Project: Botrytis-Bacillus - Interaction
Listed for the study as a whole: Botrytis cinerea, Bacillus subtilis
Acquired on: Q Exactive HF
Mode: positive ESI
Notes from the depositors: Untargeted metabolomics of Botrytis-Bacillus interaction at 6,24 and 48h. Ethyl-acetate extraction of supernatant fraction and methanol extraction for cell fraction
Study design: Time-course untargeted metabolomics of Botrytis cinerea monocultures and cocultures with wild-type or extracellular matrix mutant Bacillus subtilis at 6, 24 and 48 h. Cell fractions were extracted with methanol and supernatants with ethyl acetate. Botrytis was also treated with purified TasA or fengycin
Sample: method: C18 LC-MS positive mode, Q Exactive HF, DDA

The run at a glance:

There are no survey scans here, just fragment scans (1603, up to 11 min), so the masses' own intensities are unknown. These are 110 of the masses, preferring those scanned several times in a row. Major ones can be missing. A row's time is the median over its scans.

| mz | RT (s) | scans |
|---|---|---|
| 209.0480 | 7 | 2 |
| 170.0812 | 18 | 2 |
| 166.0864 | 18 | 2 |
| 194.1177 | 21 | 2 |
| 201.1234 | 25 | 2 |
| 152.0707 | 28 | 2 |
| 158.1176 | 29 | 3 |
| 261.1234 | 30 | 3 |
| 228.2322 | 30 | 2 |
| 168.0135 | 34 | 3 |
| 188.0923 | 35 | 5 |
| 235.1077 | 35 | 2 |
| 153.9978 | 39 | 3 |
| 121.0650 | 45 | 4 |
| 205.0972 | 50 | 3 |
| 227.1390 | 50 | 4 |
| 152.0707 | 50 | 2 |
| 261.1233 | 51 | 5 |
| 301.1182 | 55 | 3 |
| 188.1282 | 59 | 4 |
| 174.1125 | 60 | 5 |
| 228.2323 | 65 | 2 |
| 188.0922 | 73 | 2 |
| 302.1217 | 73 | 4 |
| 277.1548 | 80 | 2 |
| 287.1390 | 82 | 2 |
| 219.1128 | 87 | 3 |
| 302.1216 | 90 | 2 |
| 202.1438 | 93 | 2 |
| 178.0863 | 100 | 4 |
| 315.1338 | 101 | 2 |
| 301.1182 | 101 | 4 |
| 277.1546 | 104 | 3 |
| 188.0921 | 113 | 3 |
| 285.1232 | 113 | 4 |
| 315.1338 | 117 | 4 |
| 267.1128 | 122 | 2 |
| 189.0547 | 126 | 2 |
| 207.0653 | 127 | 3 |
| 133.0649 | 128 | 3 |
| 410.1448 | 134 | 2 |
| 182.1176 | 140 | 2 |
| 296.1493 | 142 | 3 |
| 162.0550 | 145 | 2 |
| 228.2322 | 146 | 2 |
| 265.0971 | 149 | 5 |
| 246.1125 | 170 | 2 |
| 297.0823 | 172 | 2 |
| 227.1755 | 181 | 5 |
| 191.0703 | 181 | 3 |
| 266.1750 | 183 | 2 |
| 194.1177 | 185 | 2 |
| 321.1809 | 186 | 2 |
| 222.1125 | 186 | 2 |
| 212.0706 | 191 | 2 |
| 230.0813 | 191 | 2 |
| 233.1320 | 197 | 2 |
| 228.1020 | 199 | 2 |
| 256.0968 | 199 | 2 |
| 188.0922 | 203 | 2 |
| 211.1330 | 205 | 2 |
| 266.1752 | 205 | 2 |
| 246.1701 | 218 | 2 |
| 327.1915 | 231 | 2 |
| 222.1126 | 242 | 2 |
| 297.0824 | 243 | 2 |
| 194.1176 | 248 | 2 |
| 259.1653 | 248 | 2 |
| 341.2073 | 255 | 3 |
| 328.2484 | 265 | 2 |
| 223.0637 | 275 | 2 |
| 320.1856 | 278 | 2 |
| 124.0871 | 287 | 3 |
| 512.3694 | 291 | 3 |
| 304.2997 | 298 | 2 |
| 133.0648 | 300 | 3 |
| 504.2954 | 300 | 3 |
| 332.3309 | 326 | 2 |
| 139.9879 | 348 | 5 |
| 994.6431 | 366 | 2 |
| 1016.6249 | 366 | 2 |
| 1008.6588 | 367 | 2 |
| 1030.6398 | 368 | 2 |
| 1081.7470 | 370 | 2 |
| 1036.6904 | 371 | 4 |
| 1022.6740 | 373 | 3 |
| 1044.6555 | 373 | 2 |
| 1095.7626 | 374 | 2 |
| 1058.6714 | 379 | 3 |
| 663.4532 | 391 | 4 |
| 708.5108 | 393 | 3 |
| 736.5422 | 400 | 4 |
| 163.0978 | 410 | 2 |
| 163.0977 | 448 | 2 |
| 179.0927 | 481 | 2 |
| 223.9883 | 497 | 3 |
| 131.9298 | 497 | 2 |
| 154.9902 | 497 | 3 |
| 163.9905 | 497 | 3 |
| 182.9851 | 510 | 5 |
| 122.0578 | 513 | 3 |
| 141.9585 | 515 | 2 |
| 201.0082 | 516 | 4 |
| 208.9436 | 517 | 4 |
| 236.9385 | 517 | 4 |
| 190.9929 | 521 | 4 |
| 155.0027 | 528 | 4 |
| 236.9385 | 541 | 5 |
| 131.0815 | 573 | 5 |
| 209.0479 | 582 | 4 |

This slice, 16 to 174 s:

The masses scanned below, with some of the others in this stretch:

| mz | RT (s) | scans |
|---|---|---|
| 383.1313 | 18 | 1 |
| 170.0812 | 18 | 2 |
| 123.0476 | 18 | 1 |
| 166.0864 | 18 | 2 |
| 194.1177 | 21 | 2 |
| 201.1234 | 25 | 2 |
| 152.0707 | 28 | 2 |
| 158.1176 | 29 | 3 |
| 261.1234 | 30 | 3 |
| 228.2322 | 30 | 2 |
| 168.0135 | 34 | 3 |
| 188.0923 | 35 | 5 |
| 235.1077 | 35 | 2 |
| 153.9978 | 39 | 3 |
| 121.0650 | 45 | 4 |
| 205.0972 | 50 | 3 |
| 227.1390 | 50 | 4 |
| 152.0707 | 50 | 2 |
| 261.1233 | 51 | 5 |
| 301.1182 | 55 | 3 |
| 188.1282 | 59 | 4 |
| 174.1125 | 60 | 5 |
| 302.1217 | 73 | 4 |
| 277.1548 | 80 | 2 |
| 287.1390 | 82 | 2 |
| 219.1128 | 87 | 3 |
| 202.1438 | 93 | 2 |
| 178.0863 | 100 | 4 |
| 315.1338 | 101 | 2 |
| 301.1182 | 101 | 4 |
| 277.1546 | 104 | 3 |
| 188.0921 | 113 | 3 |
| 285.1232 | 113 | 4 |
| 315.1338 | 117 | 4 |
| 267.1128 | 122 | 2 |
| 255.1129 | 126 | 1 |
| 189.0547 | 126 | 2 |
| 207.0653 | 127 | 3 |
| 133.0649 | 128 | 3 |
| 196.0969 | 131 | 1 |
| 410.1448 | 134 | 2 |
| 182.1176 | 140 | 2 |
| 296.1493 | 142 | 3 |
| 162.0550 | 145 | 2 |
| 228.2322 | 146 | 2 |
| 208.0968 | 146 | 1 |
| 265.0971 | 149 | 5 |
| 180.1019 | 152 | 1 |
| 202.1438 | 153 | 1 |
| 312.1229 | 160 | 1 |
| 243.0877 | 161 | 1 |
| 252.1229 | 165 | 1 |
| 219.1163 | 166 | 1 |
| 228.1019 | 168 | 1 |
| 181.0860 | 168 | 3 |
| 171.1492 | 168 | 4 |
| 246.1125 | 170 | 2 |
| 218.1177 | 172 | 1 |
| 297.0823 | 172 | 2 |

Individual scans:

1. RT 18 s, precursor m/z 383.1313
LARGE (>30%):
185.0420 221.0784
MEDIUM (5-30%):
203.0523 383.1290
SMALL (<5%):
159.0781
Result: C16H24NaO9+; most likely C16H24O9 as [M+Na]+. No structure assigned.
Assigned peaks: 383.1290: precursor; 221.0784: C10H14NaO4+; 203.0523: C6H12NaO6+; 185.0420: C6H10NaO5+; 159.0781: C9H12NaO+
Chance of each structure for C16H24O9 [M+Na]+: Deoxyloganic acid (Not validated), CC1CCC2C(C(=O)O)=COC(OC3OC(CO)C(O)C(O)C3O)C12, p=10%; other, p=90%

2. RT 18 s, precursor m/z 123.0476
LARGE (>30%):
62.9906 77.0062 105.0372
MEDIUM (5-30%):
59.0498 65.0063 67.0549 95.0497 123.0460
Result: C4H11O2S+; most likely C4H10O2S as [M+H]+. No structure assigned.
Assigned peaks: 105.0372: C4H9OS+ (H2O lost); 77.0062: C2H5OS+ (C2H6O lost); 65.0063: CH5OS+ (C3H6O lost); 62.9906: CH3OS+ (C3H8O lost); 59.0498: C3H7O+ (CH4OS lost)
Chance of each structure for C4H10O2S [M+H]+: 3-methylsulfinylpropan-1-ol, C[S+]([O-])CCCO (in silico), p=9%; Thiodiglycol, OCCSCCO, p=3%; other, p=88%

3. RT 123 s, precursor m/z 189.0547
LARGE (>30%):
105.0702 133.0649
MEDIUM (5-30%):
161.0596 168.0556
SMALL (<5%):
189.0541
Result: Ion formula C11H9O3+; adduct and structure open.
Assigned peaks: 189.0541: precursor; 161.0596: C10H9O2+ (CO lost); 133.0649: C9H9O+ (C2O2 lost); 105.0702: C8H9+ (C3O3 lost)

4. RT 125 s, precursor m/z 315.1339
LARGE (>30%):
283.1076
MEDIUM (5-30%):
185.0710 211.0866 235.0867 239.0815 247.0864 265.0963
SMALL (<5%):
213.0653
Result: C17H19N2O4+; most likely C17H18N2O4 as [M+H]+. No structure assigned. Class: Harmala alkaloids.
Assigned peaks: 283.1076: C16H15N2O3+ (CH4O lost); 247.0864: C16H11N2O+; 239.0815: C14H11N2O2+ (C3H8O2 lost); 235.0867: C15H11N2O+; 213.0653: C12H9N2O2+; 211.0866: C13H11N2O+; 185.0710: C11H9N2O+
Chance of each structure for C17H18N2O4 [M+H]+: COC(CC(=O)c1nccc2c1[nH]c1ccccc12)C(O)CO (in silico), p=18%; other, p=82%

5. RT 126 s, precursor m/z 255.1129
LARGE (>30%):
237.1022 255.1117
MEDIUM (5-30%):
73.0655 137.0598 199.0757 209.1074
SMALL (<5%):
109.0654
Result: C15H15N2O2+; most likely C15H14N2O2 as [M+H]+. No structure assigned.
Assigned peaks: 255.1117: precursor; 237.1022: C15H13N2O+ (H2O lost); 209.1074: C14H13N2+ (CH2O2 lost); 199.0757: C13H11O2+ (C2H4N2 lost); 137.0598: C8H9O2+; 109.0654: C7H9O+; 73.0655: C4H9O+
Chance of each structure for C15H14N2O2 [M+H]+: Oxopropaline G, Cc1cnc(C(=O)CCO)c2[nH]c3ccccc3c12, p=17%; O=C(O)CCCc1nccc2c1[nH]c1ccccc12 (in silico), p=9%; 3-benzo[g]quinoxalin-3-ylpropane-1,2-diol, OCC(O)Cc1cnc2cc3ccccc3cc2n1, p=5%; 3-(2-aminophenyl)-2-(4-aminophenyl)prop-2-enoic acid, Nc1ccc(C(=Cc2ccccc2N)C(=O)O)cc1, p=4%; CC(O)c1cccc2nc3c(CO)cccc3nc12 (in silico), p=3%; other, p=62%

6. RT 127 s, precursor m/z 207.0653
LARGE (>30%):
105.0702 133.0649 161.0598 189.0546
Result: Ion formula C11H11O4+; adduct and structure open.
Assigned peaks: 189.0546: C11H9O3+ (H2O lost); 161.0598: C10H9O2+ (CH2O2 lost); 133.0649: C9H9O+ (C2H2O3 lost); 105.0702: C8H9+

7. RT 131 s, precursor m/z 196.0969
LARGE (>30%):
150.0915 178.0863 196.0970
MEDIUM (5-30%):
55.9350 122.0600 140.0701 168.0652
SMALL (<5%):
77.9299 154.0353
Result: Ion formula C10H14NO3+; adduct and structure open.
Assigned peaks: 196.0970: precursor; 178.0863: C10H12NO2+ (H2O lost); 168.0652: C8H10NO3+ (C2H4 lost); 150.0915: C9H12NO+ (CH2O2 lost); 140.0701: C7H10NO2+ (C3H4O lost); 122.0600: C7H8NO+ (C3H6O2 lost)

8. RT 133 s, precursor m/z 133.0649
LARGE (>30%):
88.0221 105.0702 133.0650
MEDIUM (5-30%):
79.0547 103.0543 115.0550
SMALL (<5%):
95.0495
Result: Ion formula C9H9O+; adduct and structure open.
Assigned peaks: 133.0650: precursor; 115.0550: C9H7+ (H2O lost); 105.0702: C8H9+ (CO lost); 103.0543: C8H7+ (CH2O lost); 95.0495: C6H7O+ (C3H2 lost); 79.0547: C6H7+ (C3H2O lost)

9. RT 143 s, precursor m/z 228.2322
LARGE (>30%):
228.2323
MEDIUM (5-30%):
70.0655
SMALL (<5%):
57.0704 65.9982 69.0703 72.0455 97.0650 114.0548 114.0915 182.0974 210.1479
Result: C14H30NO+; most likely C14H29NO as [M+H]+. No structure assigned.
Assigned peaks: 228.2323: precursor; 114.0915: C6H12NO+; 97.0650: C6H9O+; 70.0655: C4H8N+; 69.0703: C5H9+; 57.0704: C4H9+
Chance of each structure for C14H29NO [M+H]+: Tetradecanamide, CCCCCCCCCCCCCC(N)=O, p=47%; N,4-dimethyl-2-(2-methylpropyl)-2-propan-2-ylpentanamide, CNC(=O)C(CC(C)C)(CC(C)C)C(C)C, p=3%; other, p=50%

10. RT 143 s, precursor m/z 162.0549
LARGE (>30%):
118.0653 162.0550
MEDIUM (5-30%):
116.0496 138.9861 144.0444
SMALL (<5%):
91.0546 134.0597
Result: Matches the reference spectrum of Indole-3-carboxylic acid. Formula C9H7NO2, ion [M+H]+, structure O=C(O)c1c[nH]c2ccccc12. Isomers are not excluded. (Organoheterocyclic compounds / Indoles and derivatives).
Assigned peaks: 162.0550: precursor; 144.0444: C9H6NO+ (H2O lost); 134.0597: C8H8NO+ (CO lost); 118.0653: C8H8N+ (CO2 lost); 116.0496: C8H6N+ (CH2O2 lost); 91.0546: C7H7+ (C2HNO2 lost)

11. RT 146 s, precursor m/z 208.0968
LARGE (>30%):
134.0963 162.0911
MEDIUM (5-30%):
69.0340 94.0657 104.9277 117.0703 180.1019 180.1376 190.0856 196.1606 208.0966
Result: Ion formula C11H14NO3+; adduct and structure open.
Assigned peaks: 208.0966: precursor; 190.0856: C11H12NO2+ (H2O lost); 180.1019: C10H14NO2+ (CO lost); 162.0911: C10H12NO+ (CH2O2 lost); 134.0963: C9H12N+ (C2H2O3 lost); 117.0703: C9H9+ (C2H5NO3 lost); 94.0657: C6H8N+; 69.0340: C4H5O+
Chance of each structure for C11H13NO3 [M+H]+: CC(C)C1C(=O)OCc2ccc(C=O)n21, p=15%; other, p=85%

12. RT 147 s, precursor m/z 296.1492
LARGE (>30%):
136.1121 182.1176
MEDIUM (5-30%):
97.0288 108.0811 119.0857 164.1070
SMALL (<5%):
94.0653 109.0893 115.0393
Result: Ion formula C15H22NO5+; adduct and structure open.
Assigned peaks: 182.1176: C10H16NO2+; 164.1070: C10H14NO+; 136.1121: C9H14N+; 119.0857: C9H11+; 115.0393: C5H7O3+; 108.0811: C7H10N+; 97.0288: C5H5O2+; 94.0653: C6H8N+

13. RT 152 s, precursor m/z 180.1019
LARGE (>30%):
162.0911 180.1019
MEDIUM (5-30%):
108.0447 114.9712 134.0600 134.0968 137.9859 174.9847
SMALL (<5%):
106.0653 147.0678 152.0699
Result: C10H14NO2+; most likely C10H13NO2 as [M+H]+. No structure assigned.
Assigned peaks: 180.1019: precursor; 162.0911: C10H12NO+ (H2O lost); 152.0699: C8H10NO2+ (C2H4 lost); 147.0678: C9H9NO+•; 134.0968: C9H12N+ (CH2O2 lost); 134.0600: C8H8NO+ (C2H6O lost); 108.0447: C6H6NO+ (C4H8O lost); 106.0653: C7H8N+ (C3H6O2 lost)

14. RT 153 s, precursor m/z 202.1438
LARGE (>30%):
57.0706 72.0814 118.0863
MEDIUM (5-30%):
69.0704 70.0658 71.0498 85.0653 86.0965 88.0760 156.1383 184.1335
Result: C10H20NO3+; most likely C10H19NO3 as [M+H]+. No structure assigned. Class: Carboxylic acids and derivatives.
Assigned peaks: 184.1335: C10H18NO2+ (H2O lost); 156.1383: C9H18NO+ (CH2O2 lost); 118.0863: C5H12NO2+ (C5H8O lost); 88.0760: C4H10NO+; 86.0965: C5H12N+; 85.0653: C5H9O+; 72.0814: C4H10N+; 71.0498: C4H7O+; 70.0658: C4H8N+; 69.0704: C5H9+; 57.0706: C4H9+
Chance of each structure for C10H19NO3 [M+H]+: 3-methyl-2-(2-methylbutanoylamino)butanoic acid, CCC(C)C(=O)NC(C(=O)O)C(C)C (in silico), p=7%; CC(C)CC(=O)NC(C(=O)O)C(C)C, p=4%; other, p=89%

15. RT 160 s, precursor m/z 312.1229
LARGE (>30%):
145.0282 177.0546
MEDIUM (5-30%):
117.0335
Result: Ion formula C18H18NO4+; adduct and structure open.
Assigned peaks: 177.0546: C10H9O3+; 145.0282: C9H5O2+; 117.0335: C8H5O+

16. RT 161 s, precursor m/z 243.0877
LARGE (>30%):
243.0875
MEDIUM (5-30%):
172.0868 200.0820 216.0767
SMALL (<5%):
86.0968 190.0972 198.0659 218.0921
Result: C12H10N4O2, seen as [M+H]+. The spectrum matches lumichrome, Cc1cc2nc3nc(O)nc(O)c3nc2cc1C (MSI level 2). Isomers are not excluded.
Assigned peaks: 243.0875: precursor; 216.0767: C11H10N3O2+ (HCN lost); 200.0820: C11H10N3O+ (HNCO lost); 198.0659: C11H8N3O+ (CH3NO lost); 172.0868: C10H10N3+ (C2HNO2 lost)

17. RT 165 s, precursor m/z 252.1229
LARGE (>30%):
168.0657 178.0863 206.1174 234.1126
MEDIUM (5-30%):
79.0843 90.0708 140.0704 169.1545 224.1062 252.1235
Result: Ion formula C13H18NO4+; adduct and structure open.
Assigned peaks: 252.1235: precursor; 234.1126: C13H16NO3+ (H2O lost); 206.1174: C12H16NO2+ (CH2O2 lost); 178.0863: C10H12NO2+ (C3H6O2 lost); 168.0657: C8H10NO3+ (C5H8O lost); 140.0704: C7H10NO2+

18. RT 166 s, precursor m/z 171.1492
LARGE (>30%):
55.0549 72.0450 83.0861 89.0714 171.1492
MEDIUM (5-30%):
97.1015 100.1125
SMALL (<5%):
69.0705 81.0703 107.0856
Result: C9H19N2O+; most likely C9H18N2O as [M+H]+. No structure assigned.
Assigned peaks: 171.1492: precursor; 107.0856: C8H11+; 100.1125: C6H14N+ (C3H5NO lost); 97.1015: C7H13+ (C2H6N2O lost); 89.0714: C3H9N2O+ (C6H10 lost); 83.0861: C6H11+ (C3H8N2O lost); 81.0703: C6H9+ (C3H10N2O lost); 72.0450: C3H6NO+ (C6H13N lost); 69.0705: C5H9+; 55.0549: C4H7+
Chance of each structure for C9H18N2O [M+H]+: 3-Cyclohexyl-1,1-dimethylurea, CN(C)C(=O)NC1CCCCC1, p=49%; other, p=51%

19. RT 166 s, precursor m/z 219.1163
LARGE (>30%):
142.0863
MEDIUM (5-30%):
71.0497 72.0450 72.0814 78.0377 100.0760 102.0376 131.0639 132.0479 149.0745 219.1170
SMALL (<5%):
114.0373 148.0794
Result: C9H19N2O2S+; most likely C9H18N2O2S as [M+H]+. No structure assigned. Class: Carboxylic acids and derivatives.
Assigned peaks: 219.1170: precursor; 149.0745: C5H13N2OS+ (C4H6O lost); 148.0794: C6H14NOS+ (C3H5NO lost); 142.0863: C7H12NO2+ (C2H7NS lost); 132.0479: C5H10NOS+ (C4H9NO lost); 131.0639: C5H11N2S+ (C4H8O2 lost); 114.0373: C5H8NS+; 102.0376: C4H8NS+; 100.0760: C5H10NO+; 78.0377: C2H8NS+; 72.0814: C4H10N+; 72.0450: C3H6NO+; 71.0497: C4H7O+
Chance of each structure for C9H18N2O2S [M+H]+: CC(C)C(=O)NCCC(=O)NCCS (in silico), p=16%; N-[3-oxo-3-(2-sulfanylethylamino)propyl]butanamide, CCCC(=O)NCCC(=O)NCCS, p=8%; other, p=76%

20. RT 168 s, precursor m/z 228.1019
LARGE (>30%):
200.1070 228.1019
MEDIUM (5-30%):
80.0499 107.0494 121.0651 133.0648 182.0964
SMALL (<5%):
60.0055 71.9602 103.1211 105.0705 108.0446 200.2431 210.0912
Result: Ion formula C14H14NO2+; adduct and structure open.
Assigned peaks: 228.1019: precursor; 210.0912: C14H12NO+ (H2O lost); 200.1070: C13H14NO+ (CO lost); 182.0964: C13H12N+ (CH2O2 lost); 133.0648: C9H9O+ (C5H5NO lost); 121.0651: C8H9O+; 108.0446: C6H6NO+; 107.0494: C7H7O+; 105.0705: C8H9+; 80.0499: C5H6N+

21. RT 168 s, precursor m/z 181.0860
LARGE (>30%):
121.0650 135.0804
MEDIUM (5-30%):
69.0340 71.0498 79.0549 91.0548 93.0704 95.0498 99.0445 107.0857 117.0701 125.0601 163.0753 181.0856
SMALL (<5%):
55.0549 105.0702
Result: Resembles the [M+H]+ spectrum of Terrein (CCCC1CC(=O)C(=O)C1=O, m/z 155.0703); the precursor differs by +C2H2. That gives C10H12O3 ([M+H]+). The link is tentative.
Assigned peaks: 181.0856: precursor; 163.0753: C10H11O2+ (H2O lost); 135.0804: C9H11O+ (CH2O2 lost); 121.0650: C8H9O+ (C2H4O2 lost); 117.0701: C9H9+ (CH2O2 + H2O lost); 107.0857: C8H11+ (C2H2O3 lost); 105.0702: C8H9+ (C2H4O3 lost); 95.0498: C6H7O+ (C4H6O2 lost); 93.0704: C7H9+ (C3H4O3 lost); 91.0548: C7H7+ (C3H6O3 lost); 79.0549: C6H7+; 71.0498: C4H7O+; 69.0340: C4H5O+; 55.0549: C4H7+

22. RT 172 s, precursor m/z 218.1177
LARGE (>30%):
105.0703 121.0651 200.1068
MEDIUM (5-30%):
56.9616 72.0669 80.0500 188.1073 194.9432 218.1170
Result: C13H16NO2+; most likely C13H15NO2 as [M+H]+. No structure assigned.
Assigned peaks: 218.1170: precursor; 200.1068: C13H14NO+ (H2O lost); 188.1073: C12H14NO+ (CH2O lost); 121.0651: C8H9O+ (C5H7NO lost); 105.0703: C8H9+; 80.0500: C5H6N+
Chance of each structure for C13H15NO2 [M+H]+: OCc1cccn1CCc1ccc(O)cc1 (in silico), p=14%; [4-[[3-(hydroxymethyl)pyrrol-1-yl]methyl]phenyl]methanol, OCc1ccc(Cn2ccc(CO)c2)cc1, p=5%; other, p=81%

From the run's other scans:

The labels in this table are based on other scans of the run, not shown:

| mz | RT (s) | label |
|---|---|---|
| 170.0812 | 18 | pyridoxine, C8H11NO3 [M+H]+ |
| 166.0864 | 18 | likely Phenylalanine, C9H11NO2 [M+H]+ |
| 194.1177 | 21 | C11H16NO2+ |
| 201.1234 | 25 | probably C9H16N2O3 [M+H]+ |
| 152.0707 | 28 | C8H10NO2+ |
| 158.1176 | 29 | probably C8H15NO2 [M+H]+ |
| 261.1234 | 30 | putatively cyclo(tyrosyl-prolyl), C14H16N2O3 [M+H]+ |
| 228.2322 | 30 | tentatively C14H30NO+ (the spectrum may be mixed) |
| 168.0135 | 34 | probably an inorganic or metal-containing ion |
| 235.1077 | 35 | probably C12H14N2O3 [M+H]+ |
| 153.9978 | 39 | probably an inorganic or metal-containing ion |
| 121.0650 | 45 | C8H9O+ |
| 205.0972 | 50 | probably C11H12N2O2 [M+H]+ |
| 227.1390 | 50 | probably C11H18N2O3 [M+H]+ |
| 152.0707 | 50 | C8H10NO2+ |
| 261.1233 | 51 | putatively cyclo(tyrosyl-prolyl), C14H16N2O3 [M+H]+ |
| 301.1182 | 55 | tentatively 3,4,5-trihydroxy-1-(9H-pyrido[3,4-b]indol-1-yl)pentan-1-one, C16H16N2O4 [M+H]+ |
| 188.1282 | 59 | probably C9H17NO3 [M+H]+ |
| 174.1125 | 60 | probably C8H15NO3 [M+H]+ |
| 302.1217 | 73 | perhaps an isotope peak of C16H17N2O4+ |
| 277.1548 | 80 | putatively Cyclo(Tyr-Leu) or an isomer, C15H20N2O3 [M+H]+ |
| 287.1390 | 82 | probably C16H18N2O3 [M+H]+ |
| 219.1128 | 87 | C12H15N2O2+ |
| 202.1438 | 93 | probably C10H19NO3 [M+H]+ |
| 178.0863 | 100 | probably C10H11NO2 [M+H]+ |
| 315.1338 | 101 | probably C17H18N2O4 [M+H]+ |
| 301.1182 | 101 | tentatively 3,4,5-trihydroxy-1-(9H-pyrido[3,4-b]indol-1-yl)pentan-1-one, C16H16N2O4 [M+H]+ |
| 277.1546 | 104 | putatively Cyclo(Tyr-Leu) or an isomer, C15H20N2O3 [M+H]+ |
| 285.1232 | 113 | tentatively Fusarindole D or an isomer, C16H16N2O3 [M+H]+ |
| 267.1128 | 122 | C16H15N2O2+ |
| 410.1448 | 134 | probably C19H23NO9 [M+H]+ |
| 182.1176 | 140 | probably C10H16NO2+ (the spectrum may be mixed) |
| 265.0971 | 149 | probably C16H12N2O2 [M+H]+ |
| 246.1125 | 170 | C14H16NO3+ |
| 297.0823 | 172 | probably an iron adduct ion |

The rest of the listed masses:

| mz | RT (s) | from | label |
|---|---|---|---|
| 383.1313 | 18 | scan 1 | probably C16H24O9 [M+Na]+ |
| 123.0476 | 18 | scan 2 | probably C4H10O2S [M+H]+ |
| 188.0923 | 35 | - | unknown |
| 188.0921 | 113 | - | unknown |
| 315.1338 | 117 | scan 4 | probably C17H18N2O4 [M+H]+ |
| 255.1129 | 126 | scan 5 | probably C15H14N2O2 [M+H]+ |
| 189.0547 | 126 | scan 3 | C11H9O3+ |
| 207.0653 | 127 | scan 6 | C11H11O4+ |
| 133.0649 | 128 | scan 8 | C9H9O+ |
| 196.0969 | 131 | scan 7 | C10H14NO3+ |
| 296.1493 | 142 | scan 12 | C15H22NO5+ |
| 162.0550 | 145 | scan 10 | putatively Indole-3-carboxylic acid, C9H7NO2 [M+H]+ |
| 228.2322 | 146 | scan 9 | probably C14H29NO [M+H]+ |
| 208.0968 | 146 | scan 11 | C11H14NO3+ |
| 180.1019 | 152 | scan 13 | probably C10H13NO2 [M+H]+ |
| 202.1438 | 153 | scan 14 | probably C10H19NO3 [M+H]+ |
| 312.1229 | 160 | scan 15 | C18H18NO4+ |
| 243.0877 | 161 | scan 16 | putatively lumichrome, C12H10N4O2 [M+H]+ |
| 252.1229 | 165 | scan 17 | C13H18NO4+ |
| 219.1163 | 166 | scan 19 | probably C9H18N2O2S [M+H]+ |
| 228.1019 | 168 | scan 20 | C14H14NO2+ |
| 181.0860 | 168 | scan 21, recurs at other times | probably C10H12O3 [M+H]+ (perhaps background, or a peak's tail) |
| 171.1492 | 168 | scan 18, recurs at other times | probably C9H18N2O [M+H]+ (perhaps background, or a peak's tail) |
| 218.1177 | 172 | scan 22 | probably C13H15NO2 [M+H]+ |